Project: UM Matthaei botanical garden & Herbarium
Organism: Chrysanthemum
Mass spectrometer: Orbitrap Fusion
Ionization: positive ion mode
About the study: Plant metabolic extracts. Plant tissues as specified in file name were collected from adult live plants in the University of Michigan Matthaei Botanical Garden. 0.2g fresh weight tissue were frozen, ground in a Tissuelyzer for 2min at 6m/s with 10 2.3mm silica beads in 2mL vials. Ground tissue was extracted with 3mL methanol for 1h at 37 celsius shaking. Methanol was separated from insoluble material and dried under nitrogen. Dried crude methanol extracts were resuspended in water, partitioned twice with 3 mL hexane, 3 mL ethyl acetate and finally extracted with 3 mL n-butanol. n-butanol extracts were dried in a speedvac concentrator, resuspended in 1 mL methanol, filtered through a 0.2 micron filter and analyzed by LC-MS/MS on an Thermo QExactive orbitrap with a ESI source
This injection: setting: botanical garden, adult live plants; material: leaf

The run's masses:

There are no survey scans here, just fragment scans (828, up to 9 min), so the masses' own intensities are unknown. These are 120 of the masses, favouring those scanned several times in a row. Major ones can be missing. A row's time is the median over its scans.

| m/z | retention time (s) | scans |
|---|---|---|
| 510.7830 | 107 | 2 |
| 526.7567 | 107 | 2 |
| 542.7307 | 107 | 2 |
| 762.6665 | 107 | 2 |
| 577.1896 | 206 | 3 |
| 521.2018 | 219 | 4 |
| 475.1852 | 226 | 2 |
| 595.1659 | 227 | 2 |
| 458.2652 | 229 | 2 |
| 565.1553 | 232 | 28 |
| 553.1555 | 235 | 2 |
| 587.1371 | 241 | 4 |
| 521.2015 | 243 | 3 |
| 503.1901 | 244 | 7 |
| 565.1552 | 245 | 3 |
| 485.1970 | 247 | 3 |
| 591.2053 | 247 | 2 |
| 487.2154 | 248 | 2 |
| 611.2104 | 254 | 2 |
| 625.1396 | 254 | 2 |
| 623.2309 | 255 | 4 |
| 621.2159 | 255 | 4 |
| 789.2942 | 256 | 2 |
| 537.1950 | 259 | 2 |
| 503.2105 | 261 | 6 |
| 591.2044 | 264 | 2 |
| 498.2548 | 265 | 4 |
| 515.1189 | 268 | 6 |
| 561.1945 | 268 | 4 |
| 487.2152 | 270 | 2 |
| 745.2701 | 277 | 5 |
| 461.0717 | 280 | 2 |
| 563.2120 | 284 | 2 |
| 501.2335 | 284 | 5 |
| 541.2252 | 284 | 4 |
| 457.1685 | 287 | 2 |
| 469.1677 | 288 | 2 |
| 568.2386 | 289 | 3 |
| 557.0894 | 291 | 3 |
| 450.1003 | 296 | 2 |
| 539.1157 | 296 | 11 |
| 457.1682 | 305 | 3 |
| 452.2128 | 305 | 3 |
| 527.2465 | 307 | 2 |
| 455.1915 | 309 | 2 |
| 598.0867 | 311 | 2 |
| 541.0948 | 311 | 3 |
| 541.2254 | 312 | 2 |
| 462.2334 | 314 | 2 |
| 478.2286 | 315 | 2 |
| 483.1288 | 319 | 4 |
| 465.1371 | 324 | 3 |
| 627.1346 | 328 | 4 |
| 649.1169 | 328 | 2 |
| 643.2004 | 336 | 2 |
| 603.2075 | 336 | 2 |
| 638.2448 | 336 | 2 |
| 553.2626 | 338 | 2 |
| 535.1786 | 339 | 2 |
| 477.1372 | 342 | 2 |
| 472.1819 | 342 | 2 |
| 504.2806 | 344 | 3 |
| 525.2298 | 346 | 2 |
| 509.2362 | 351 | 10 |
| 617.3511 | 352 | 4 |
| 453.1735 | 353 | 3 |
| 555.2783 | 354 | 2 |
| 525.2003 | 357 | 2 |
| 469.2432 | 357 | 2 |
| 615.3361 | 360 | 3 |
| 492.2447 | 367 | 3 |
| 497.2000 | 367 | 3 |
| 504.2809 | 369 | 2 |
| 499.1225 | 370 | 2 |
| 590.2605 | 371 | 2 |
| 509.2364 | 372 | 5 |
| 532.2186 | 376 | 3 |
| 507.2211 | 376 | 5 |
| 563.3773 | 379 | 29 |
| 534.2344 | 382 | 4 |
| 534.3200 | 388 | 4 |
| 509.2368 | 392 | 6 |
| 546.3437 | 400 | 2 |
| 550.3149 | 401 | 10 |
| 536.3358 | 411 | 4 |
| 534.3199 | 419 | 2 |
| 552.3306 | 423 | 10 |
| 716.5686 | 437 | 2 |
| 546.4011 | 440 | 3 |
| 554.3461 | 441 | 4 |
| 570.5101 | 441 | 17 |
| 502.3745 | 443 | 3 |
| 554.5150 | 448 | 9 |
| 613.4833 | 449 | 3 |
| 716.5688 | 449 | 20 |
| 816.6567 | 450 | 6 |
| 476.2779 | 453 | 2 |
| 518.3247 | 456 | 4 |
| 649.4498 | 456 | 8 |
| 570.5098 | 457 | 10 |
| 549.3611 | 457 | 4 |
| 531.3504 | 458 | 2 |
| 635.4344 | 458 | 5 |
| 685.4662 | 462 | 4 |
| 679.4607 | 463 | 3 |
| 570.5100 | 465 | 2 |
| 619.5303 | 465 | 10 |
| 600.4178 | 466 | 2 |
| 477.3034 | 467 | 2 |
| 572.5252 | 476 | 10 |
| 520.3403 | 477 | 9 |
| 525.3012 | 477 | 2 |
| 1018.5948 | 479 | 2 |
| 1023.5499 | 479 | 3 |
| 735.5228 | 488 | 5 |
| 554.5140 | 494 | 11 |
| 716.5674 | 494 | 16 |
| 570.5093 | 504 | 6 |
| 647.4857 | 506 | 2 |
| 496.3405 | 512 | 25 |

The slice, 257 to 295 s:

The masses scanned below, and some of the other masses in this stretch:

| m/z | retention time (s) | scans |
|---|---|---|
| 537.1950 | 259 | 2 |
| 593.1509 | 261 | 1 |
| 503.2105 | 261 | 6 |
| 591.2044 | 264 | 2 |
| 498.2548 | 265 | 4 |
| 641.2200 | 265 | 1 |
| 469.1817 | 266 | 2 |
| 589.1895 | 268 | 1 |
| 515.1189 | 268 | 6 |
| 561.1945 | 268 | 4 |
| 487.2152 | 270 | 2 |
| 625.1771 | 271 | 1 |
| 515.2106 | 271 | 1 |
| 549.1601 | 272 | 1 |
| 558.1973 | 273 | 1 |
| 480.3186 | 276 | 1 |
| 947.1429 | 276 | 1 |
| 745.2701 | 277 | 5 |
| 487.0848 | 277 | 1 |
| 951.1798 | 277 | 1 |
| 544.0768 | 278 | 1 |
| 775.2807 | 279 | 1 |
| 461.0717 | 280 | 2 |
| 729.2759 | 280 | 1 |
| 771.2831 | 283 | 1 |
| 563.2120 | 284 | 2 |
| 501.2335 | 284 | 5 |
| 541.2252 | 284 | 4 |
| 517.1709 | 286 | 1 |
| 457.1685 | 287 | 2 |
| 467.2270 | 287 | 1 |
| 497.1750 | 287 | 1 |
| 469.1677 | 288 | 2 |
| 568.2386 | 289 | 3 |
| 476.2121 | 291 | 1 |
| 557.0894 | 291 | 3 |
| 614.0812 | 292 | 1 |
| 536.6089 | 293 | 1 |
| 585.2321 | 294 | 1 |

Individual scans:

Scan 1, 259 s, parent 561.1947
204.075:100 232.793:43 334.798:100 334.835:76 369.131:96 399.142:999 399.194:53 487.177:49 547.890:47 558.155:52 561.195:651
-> C26H34NaO12+; most likely C26H34O12 as [M+Na]+. No structure assigned. This scan alone may not settle the call.
Fragment ions:
  561.195: C26H34NaO12+ precursor
  399.142: C20H24NaO7+
  369.131: C19H22NaO6+

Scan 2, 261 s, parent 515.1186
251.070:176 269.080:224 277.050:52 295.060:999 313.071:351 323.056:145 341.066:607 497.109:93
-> C25H23O12+; most likely C25H22O12 as [M+H]+. No structure assigned.
Chance of each structure for C25H22O12 [M+H]+:
  O=C(O)C1=CC(O)C(O)C(OC(=O)C2=Cc3cc(O)c(O)cc3C(c3ccc(O)c(O)c3)C2C(=O)O)C1 (0.09)
  O=C(O)C=Cc1ccc(O)c2c1C(C(=O)OC1CC(C(=O)O)=CC(O)C1O)C(c1ccc(O)c(O)c1)O2 (0.03)
  none of these (0.88)
Fragment ions:
  497.109: C25H21O11+ (loss of H2O)
  341.066: C18H13O7+
  323.056: C18H11O6+
  313.071: C17H13O6+
  295.060: C17H11O5+
  277.050: C17H9O4+

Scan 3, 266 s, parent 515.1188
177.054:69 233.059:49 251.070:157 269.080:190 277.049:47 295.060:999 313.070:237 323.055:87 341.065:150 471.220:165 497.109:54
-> C25H23O12+; most likely C25H22O12 as [M+H]+. No structure assigned. This scan alone may not settle the call.
Fragment ions:
  497.109: C25H21O11+ (loss of H2O)
  323.055: C18H11O6+
  313.070: C17H13O6+
  295.060: C17H11O5+

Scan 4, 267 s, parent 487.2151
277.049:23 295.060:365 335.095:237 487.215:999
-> Best ion formula, uncertain: C21H36NaO11+. This scan alone may not settle the call.

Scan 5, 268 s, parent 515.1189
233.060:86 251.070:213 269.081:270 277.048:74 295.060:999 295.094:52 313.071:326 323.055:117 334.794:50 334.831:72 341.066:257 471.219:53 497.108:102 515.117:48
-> Composition C25H23O12+; not identified further.
Chance of each structure for C25H22O12 [M+H]+:
  O=C(O)C1=CC(O)C(O)C(OC(=O)C2=Cc3cc(O)c(O)cc3C(c3ccc(O)c(O)c3)C2C(=O)O)C1 (0.23)
  O=C(O)C=Cc1ccc(O)c2c1C(C(=O)OC1CC(C(=O)O)=CC(O)C1O)C(c1ccc(O)c(O)c1)O2 (0.05)
  none of these (0.72)
Fragment ions:
  515.117: C25H23O12+ precursor
  497.108: C25H21O11+ (loss of H2O)
  341.066: C18H13O7+
  323.055: C18H11O6+
  313.071: C17H13O6+
  295.060: C17H11O5+
  269.081: C16H13O4+
  251.070: C16H11O3+
  233.060: C16H9O2+

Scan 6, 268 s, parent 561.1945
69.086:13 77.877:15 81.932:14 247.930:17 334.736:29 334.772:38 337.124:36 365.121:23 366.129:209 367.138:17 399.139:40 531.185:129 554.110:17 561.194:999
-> Composition C26H34NaO12+; not identified further. This scan alone may not settle the call.
Fragment ions:
  561.194: C26H34NaO12+ precursor
  531.185: C25H32NaO11+ (loss of CH2O)
  367.138: C16H24NaO8+
  366.129: C16H23NaO8+•
  365.121: C16H22NaO8+

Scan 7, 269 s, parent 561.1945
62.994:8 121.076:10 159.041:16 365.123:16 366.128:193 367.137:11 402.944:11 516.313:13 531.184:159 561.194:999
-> C26H34NaO12+; most likely C26H34O12 as [M+Na]+. No structure assigned.
Chance of each structure for C26H34O12 [M+Na]+:
  COc1cc(C(=O)C(CO)Oc2ccc(CCCOC3OC(CO)C(O)C(O)C3O)cc2OC)ccc1O (in silico) (0.14)
  none of these (0.86)
Fragment ions:
  561.194: C26H34NaO12+ precursor
  531.184: C25H32NaO11+ (loss of CH2O)
  367.137: C16H24NaO8+
  366.128: C16H23NaO8+•
  365.123: C16H22NaO8+

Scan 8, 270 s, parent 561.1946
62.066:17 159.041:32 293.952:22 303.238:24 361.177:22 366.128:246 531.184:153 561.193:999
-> C26H34NaO12+; most likely C26H34O12 as [M+Na]+. No structure assigned.
Chance of each structure for C26H34O12 [M+Na]+:
  COc1cc(C(=O)C(CO)Oc2ccc(CCCOC3OC(CO)C(O)C(O)C3O)cc2OC)ccc1O (in silico) (0.14)
  none of these (0.86)
Fragment ions:
  561.193: C26H34NaO12+ precursor
  531.184: C25H32NaO11+ (loss of CH2O)
  366.128: C16H23NaO8+•

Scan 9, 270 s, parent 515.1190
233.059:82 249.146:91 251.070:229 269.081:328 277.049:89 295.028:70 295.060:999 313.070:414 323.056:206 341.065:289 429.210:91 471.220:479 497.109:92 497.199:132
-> C25H23O12+; most likely C25H22O12 as [M+H]+. No structure assigned. This scan alone may not settle the call.
Fragment ions:
  497.109: C25H21O11+ (loss of H2O)
  323.056: C18H11O6+
  313.070: C17H13O6+
  295.060: C17H11O5+
  269.081: C16H13O4+
  251.070: C16H11O3+

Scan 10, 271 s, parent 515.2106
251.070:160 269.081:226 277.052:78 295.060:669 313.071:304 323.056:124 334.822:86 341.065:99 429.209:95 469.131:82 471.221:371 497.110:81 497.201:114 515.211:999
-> Best ion formula, uncertain: C22H36NaO12+.

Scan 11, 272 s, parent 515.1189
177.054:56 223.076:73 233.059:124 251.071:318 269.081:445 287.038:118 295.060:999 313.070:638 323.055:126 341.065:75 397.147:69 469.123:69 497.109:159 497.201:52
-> Composition C25H23O12+; not identified further.
Chance of each structure for C25H22O12 [M+H]+:
  O=C(O)C1=CC(O)C(O)C(OC(=O)C2=Cc3cc(O)c(O)cc3C(c3ccc(O)c(O)c3)C2C(=O)O)C1 (0.23)
  O=C(O)C=Cc1ccc(O)c2c1C(C(=O)OC1CC(C(=O)O)=CC(O)C1O)C(c1ccc(O)c(O)c1)O2 (0.05)
  none of these (0.72)
Fragment ions:
  497.109: C25H21O11+ (loss of H2O)
  323.055: C18H11O6+
  313.070: C17H13O6+
  295.060: C17H11O5+
  269.081: C16H13O4+
  251.071: C16H11O3+
  223.076: C15H11O2+

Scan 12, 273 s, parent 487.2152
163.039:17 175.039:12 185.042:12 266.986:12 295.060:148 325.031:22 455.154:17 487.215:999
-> Composition C21H36NaO11+; not identified further. This scan alone may not settle the call.

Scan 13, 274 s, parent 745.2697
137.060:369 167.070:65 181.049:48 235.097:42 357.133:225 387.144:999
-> Best ion formula, uncertain: C32H48NaO18+. What was isolated is the M+2 isotope of that ion.

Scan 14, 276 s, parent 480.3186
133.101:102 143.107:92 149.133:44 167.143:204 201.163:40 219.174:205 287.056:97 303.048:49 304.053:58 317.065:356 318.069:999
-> Best ion formula, uncertain: C23H46NO9+. This scan alone may not settle the call. Some main peaks are unassigned, so the spectrum may be mixed.

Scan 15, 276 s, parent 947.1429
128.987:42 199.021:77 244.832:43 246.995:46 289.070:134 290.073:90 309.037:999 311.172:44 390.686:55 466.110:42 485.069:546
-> Best ion formula, uncertain: C42H36NaO24+. This ion alone may not settle the call.
Fragment ions:
  309.037: C15H10NaO6+
  199.021: C6H8NaO6+

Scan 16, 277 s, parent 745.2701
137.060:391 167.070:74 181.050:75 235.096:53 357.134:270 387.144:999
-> Ranked ion formulas (unconfirmed): C37H45O16+, score 0.83. Top candidate: [M+H]+ of C37H44O16. Assuming C37H45O16+: fragment formulas: 387.144 C21H23O7+, 357.134 C20H21O6+, 235.096 C13H15O4+, 181.050 C9H9O4+, 167.070 C9H11O3+, 137.060 C8H9O2+.

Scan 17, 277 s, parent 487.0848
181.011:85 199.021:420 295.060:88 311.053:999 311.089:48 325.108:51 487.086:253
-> [M+Na]+ of C21H20O12; probably eriodictoyl-7-O-beta-D-glucopyranosiduronic acid, O=C1CC(c2ccc(O)c(O)c2)Oc2cc(OC3OC(C(=O)O)C(O)C(O)C3O)cc(O)c21 or a near isomer.
Chance of each structure for C21H20O12 [M+Na]+:
  eriodictoyl-7-O-beta-D-glucopyranosiduronic acid, O=C1CC(c2ccc(O)c(O)c2)Oc2cc(OC3OC(C(=O)O)C(O)C(O)C3O)cc(O)c21 (0.37)
  O=C1c2c(O)cc(O)cc2OC(c2ccc(O)cc2)C1OC1OC(C(=O)O)C(O)C(O)C1O (0.14)
  none of these (0.49)
Fragment ions:
  487.086: C21H20NaO12+ precursor
  325.108: C19H17O5+
  311.053: C15H12NaO6+
  199.021: C6H8NaO6+
  181.011: C6H6NaO5+

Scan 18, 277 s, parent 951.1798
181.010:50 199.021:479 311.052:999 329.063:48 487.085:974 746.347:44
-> Comes out with scan 17, and the two masses fit one molecule, C21H20O12, as [M+Na]+ there and [2M+Na]+ here. The ion is then C42H40NaO24+.
Fragment ions:
  329.063: C15H14NaO7+
  199.021: C6H8NaO6+

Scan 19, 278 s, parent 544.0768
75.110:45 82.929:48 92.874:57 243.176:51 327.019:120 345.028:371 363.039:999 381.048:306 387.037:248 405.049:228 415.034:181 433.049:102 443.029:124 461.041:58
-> Ranked ion formulas (unconfirmed): C21H22NO14S+, score 0.69. Assuming C21H22NO14S+: peaks explained: 461.041 C17H17O13S+, 443.029 C17H15O12S+, 415.034 C16H15O11S+, 405.049 C15H17O11S+, 387.037 C18H11O10+, 381.048 C16H13O11+, 363.039 C13H15O10S+, 345.028 C13H13O9S+, 327.019 C13H11O8S+.

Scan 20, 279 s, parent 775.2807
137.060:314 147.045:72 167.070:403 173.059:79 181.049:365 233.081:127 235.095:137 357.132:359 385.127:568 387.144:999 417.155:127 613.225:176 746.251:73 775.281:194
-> Best ion formula, uncertain: C38H47O17+. This scan alone may not settle the call.
Fragment ions:
  775.281: C38H47O17+ precursor
  417.155: C22H25O8+
  387.144: C21H23O7+
  233.081: C13H13O4+
  167.070: C9H11O3+
  147.045: C9H7O2+
  137.060: C8H9O2+

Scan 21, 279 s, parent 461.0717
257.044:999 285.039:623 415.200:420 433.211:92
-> Best ion formula, uncertain: C21H17O12+.
Fragment ions:
  285.039: C15H9O6+
  257.044: C14H9O5+

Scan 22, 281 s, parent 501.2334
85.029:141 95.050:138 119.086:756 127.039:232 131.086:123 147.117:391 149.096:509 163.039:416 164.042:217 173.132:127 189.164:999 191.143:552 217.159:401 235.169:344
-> Composition C24H37O11+; not identified further.
Fragment ions:
  235.169: C15H23O2+
  217.159: C15H21O+
  191.143: C13H19O+
  189.164: C14H21+
  163.039: C9H7O3+
  149.096: C10H13O+
  147.117: C11H15+
  131.086: C10H11+
  127.039: C6H7O3+
  119.086: C9H11+
  95.050: C6H7O+
  85.029: C4H5O2+

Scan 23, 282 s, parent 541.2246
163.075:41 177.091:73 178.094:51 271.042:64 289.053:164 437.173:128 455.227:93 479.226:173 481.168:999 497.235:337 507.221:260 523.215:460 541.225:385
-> C24H38NaO12+; most likely C24H38O12 as [M+Na]+. No structure assigned.
Fragment ions:
  541.225: C24H38NaO12+ precursor
  523.215: C24H36NaO11+ (loss of H2O)
  481.168: C21H30NaO11+ (loss of C3H8O)
  479.226: C23H36NaO9+ (loss of CH2O3)
  455.227: C21H36NaO9+ (loss of C3H2O3)
  289.053: C9H14NaO9+
  163.075: C10H11O2+

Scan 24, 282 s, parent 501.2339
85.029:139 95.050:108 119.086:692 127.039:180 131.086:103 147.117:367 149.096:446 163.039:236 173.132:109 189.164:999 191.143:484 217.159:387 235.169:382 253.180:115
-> Composition C24H37O11+; not identified further.
Fragment ions:
  253.180: C15H25O3+
  235.169: C15H23O2+
  217.159: C15H21O+
  191.143: C13H19O+
  189.164: C14H21+
  173.132: C13H17+
  163.039: C9H7O3+
  149.096: C10H13O+
  147.117: C11H15+
  131.086: C10H11+
  127.039: C6H7O3+
  119.086: C9H11+
  95.050: C6H7O+
  85.029: C4H5O2+

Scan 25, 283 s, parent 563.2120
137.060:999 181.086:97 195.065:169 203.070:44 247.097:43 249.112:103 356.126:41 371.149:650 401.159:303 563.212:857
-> Composition C28H35O12+; not identified further.
Fragment ions:
  563.212: C28H35O12+ precursor
  401.159: C22H25O7+
  371.149: C21H23O6+
  247.097: C14H15O4+
  203.070: C12H11O3+
  195.065: C10H11O4+
  181.086: C10H13O3+
  137.060: C8H9O2+

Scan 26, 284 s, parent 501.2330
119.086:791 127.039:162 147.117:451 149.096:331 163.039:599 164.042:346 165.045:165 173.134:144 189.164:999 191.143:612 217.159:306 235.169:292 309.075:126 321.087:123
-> Composition C24H37O11+; not identified further.
Fragment ions:
  235.169: C15H23O2+
  217.159: C15H21O+
  191.143: C13H19O+
  189.164: C14H21+
  173.134: C13H17+
  163.039: C9H7O3+
  149.096: C10H13O+
  147.117: C11H15+
  127.039: C6H7O3+
  119.086: C9H11+

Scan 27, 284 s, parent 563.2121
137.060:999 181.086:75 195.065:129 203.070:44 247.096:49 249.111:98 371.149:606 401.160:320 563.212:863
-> Composition C28H35O12+; not identified further.
Fragment ions:
  563.212: C28H35O12+ precursor
  401.160: C22H25O7+
  371.149: C21H23O6+
  247.096: C14H15O4+
  203.070: C12H11O3+
  195.065: C10H11O4+
  181.086: C10H13O3+
  137.060: C8H9O2+

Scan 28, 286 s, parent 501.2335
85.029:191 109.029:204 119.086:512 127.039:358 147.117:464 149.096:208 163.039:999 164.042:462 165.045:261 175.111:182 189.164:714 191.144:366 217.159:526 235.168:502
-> Composition C24H37O11+; not identified further.
Fragment ions:
  217.159: C15H21O+
  191.144: C13H19O+
  189.164: C14H21+
  163.039: C9H7O3+
  149.096: C10H13O+
  147.117: C11H15+
  127.039: C6H7O3+
  119.086: C9H11+
  109.029: C6H5O2+
  85.029: C4H5O2+

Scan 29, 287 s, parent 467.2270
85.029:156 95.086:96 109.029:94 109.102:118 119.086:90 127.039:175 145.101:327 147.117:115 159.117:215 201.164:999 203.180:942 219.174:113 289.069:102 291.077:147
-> Best ion formula, uncertain: C24H35O9+. This scan alone may not settle the call.
Fragment ions:
  203.180: C15H23+
  201.164: C15H21+
  159.117: C12H15+
  147.117: C11H15+
  145.101: C11H13+
  127.039: C6H7O3+
  119.086: C9H11+
  109.102: C8H13+
  109.029: C6H5O2+
  95.086: C7H11+
  85.029: C4H5O2+

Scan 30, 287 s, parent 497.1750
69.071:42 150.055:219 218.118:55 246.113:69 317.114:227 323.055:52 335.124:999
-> C22H29N2O11+; most likely C22H28N2O11 as [M+H]+. No structure assigned.
Fragment ions:
  335.124: C16H19N2O6+
  317.114: C16H17N2O5+
  246.113: C14H16NO3+
  218.118: C13H16NO2+
  150.055: C8H8NO2+
  69.071: C5H9+

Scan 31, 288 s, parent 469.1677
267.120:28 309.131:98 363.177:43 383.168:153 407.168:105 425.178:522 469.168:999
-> Ranked ion formulas (unconfirmed): C17H29N2O13+, score 0.45; C26H29O6S+, score 0.28. Neutral losses: CO2 to 425.178, C3H2O3 to 383.168.

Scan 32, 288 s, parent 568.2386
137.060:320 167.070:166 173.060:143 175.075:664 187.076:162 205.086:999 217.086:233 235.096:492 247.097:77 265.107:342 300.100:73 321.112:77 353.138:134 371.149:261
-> Tentatively Isoeucommin A, COc1cc(C2OCC3C(c4cc(OC)c(O)c(OC)c4)OCC23)ccc1OC1OC(CO)C(O)C(O)C1O or a related isomer (C27H34O12, [M+NH4]+).
Chance of each structure for C27H34O12 [M+NH4]+:
  Isoeucommin A, COc1cc(C2OCC3C(c4cc(OC)c(O)c(OC)c4)OCC23)ccc1OC1OC(CO)C(O)C(O)C1O (0.26)
  Eucommin A, COc1cc(C2OCC3C(c4cc(OC)c(OC5OC(CO)C(O)C(O)C5O)c(OC)c4)OCC23)ccc1O (0.11)
  none of these (0.63)
Fragment ions:
  371.149: C21H23O6+
  265.107: C14H17O5+
  247.097: C14H15O4+
  235.096: C13H15O4+
  217.086: C13H13O3+
  205.086: C12H13O3+
  187.076: C12H11O2+
  175.075: C11H11O2+
  173.060: C11H9O2+
  167.070: C9H11O3+
  137.060: C8H9O2+

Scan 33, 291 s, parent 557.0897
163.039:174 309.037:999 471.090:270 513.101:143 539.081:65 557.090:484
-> [M+Na]+ of C24H22O14; probably Luteolin 7-O-(6''-malonylglucoside), O=C(O)CC(=O)OCC1OC(Oc2cc(O)c3c(=O)cc(-c4ccc(O)c(O)c4)oc3c2)C(O)C(O)C1O or a near isomer.
Chance of each structure for C24H22O14 [M+Na]+:
  Luteolin 7-O-(6''-malonylglucoside), O=C(O)CC(=O)OCC1OC(Oc2cc(O)c3c(=O)cc(-c4ccc(O)c(O)c4)oc3c2)C(O)C(O)C1O (0.19)
  none of these (0.81)
Fragment ions:
  557.090: C24H22NaO14+ precursor
  539.081: C24H20NaO13+ (loss of H2O)
  513.101: C23H22NaO12+ (loss of CO2)
  471.090: C21H20NaO11+ (loss of C3H2O3)
  309.037: C15H10NaO6+
  163.039: C9H7O3+

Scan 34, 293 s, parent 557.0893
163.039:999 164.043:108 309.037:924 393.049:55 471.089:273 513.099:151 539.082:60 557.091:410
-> C24H22NaO14+; most likely C24H22O14 as [M+Na]+. No structure assigned. Class: Flavonoids. This scan alone may not settle the call.
Chance of each structure for C24H22O14 [M+Na]+:
  UNII-Y21Y84KXUM, O=C(O)CC(=O)OCC1OC(Oc2c(-c3ccc(O)cc3)oc3cc(O)cc(O)c3c2=O)C(O)C(O)C1O (0.44)
  O=C(O)CC(=O)OC1C(O)C(CO)OC(Oc2c(-c3ccc(O)cc3)oc3cc(O)cc(O)c3c2=O)C1O (0.12)
  O=C(O)CC(=O)OC1C(CO)OC(Oc2c(-c3ccc(O)cc3)oc3cc(O)cc(O)c3c2=O)C(O)C1O (0.10)
  none of these (0.34)
Fragment ions:
  539.082: C24H20NaO13+ (loss of H2O)
  309.037: C15H10NaO6+
  163.039: C9H7O3+

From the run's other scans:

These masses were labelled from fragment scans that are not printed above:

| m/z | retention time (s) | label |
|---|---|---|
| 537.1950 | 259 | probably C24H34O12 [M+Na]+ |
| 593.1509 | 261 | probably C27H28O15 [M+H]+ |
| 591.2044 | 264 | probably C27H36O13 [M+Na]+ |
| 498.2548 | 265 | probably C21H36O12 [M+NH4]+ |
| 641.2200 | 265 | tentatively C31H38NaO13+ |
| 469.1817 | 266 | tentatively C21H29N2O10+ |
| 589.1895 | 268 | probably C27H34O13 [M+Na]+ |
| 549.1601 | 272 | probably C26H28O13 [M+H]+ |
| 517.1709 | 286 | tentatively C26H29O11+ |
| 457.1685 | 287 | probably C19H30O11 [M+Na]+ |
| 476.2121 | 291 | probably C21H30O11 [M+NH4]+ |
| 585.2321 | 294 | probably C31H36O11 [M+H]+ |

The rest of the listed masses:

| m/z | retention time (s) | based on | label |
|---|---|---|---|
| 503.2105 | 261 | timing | probably [M+Na]+ of the molecule that gives 498.2548 (C21H36O12) |
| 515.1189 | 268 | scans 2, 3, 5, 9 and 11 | probably C25H22O12 [M+H]+ |
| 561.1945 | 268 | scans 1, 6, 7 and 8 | probably C26H34O12 [M+Na]+ |
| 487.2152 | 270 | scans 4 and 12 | tentatively C21H36NaO11+ |
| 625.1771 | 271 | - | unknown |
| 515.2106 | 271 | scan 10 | tentatively C22H36NaO12+ |
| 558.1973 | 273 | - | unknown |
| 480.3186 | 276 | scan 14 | tentatively C23H46NO9+ (the spectrum may be mixed) |
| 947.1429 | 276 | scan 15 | tentatively C42H36NaO24+ |
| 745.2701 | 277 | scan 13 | perhaps an isotope peak of C32H48NaO18+ |
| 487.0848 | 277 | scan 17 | likely eriodictoyl-7-O-beta-D-glucopyranosiduronic acid or an isomer, C21H20O12 [M+Na]+ |
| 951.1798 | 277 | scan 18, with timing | probably [2M+Na]+ of the molecule that gives 487.0848 (C21H20O12) |
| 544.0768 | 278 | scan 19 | unknown |
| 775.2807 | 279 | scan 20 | tentatively C38H47O17+ |
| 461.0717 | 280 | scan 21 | tentatively C21H17O12+ |
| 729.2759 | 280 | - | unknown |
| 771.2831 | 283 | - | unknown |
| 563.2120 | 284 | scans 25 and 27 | C28H35O12+ |
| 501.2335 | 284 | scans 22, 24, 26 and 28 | C24H37O11+ |
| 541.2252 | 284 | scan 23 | probably C24H38O12 [M+Na]+ |
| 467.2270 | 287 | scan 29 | tentatively C24H35O9+ |
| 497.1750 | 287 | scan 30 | probably C22H28N2O11 [M+H]+ |
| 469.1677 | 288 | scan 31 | unknown |
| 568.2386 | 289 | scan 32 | tentatively Isoeucommin A or an isomer, C27H34O12 [M+NH4]+ |
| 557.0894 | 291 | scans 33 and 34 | likely Luteolin 7-O-(6''-malonylglucoside) or an isomer, C24H22O14 [M+Na]+ |
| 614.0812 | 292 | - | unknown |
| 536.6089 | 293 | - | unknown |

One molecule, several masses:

- At 265 s, 2 masses probably come from one molecule, C21H36O12: 498.2548 [M+NH4]+ and 503.2105 [M+Na]+.
- At 277 s, 2 masses probably come from one molecule, likely eriodictoyl-7-O-beta-D-glucopyranosiduronic acid or an isomer (C21H20O12): 487.0848 [M+Na]+ and 951.1798 [2M+Na]+.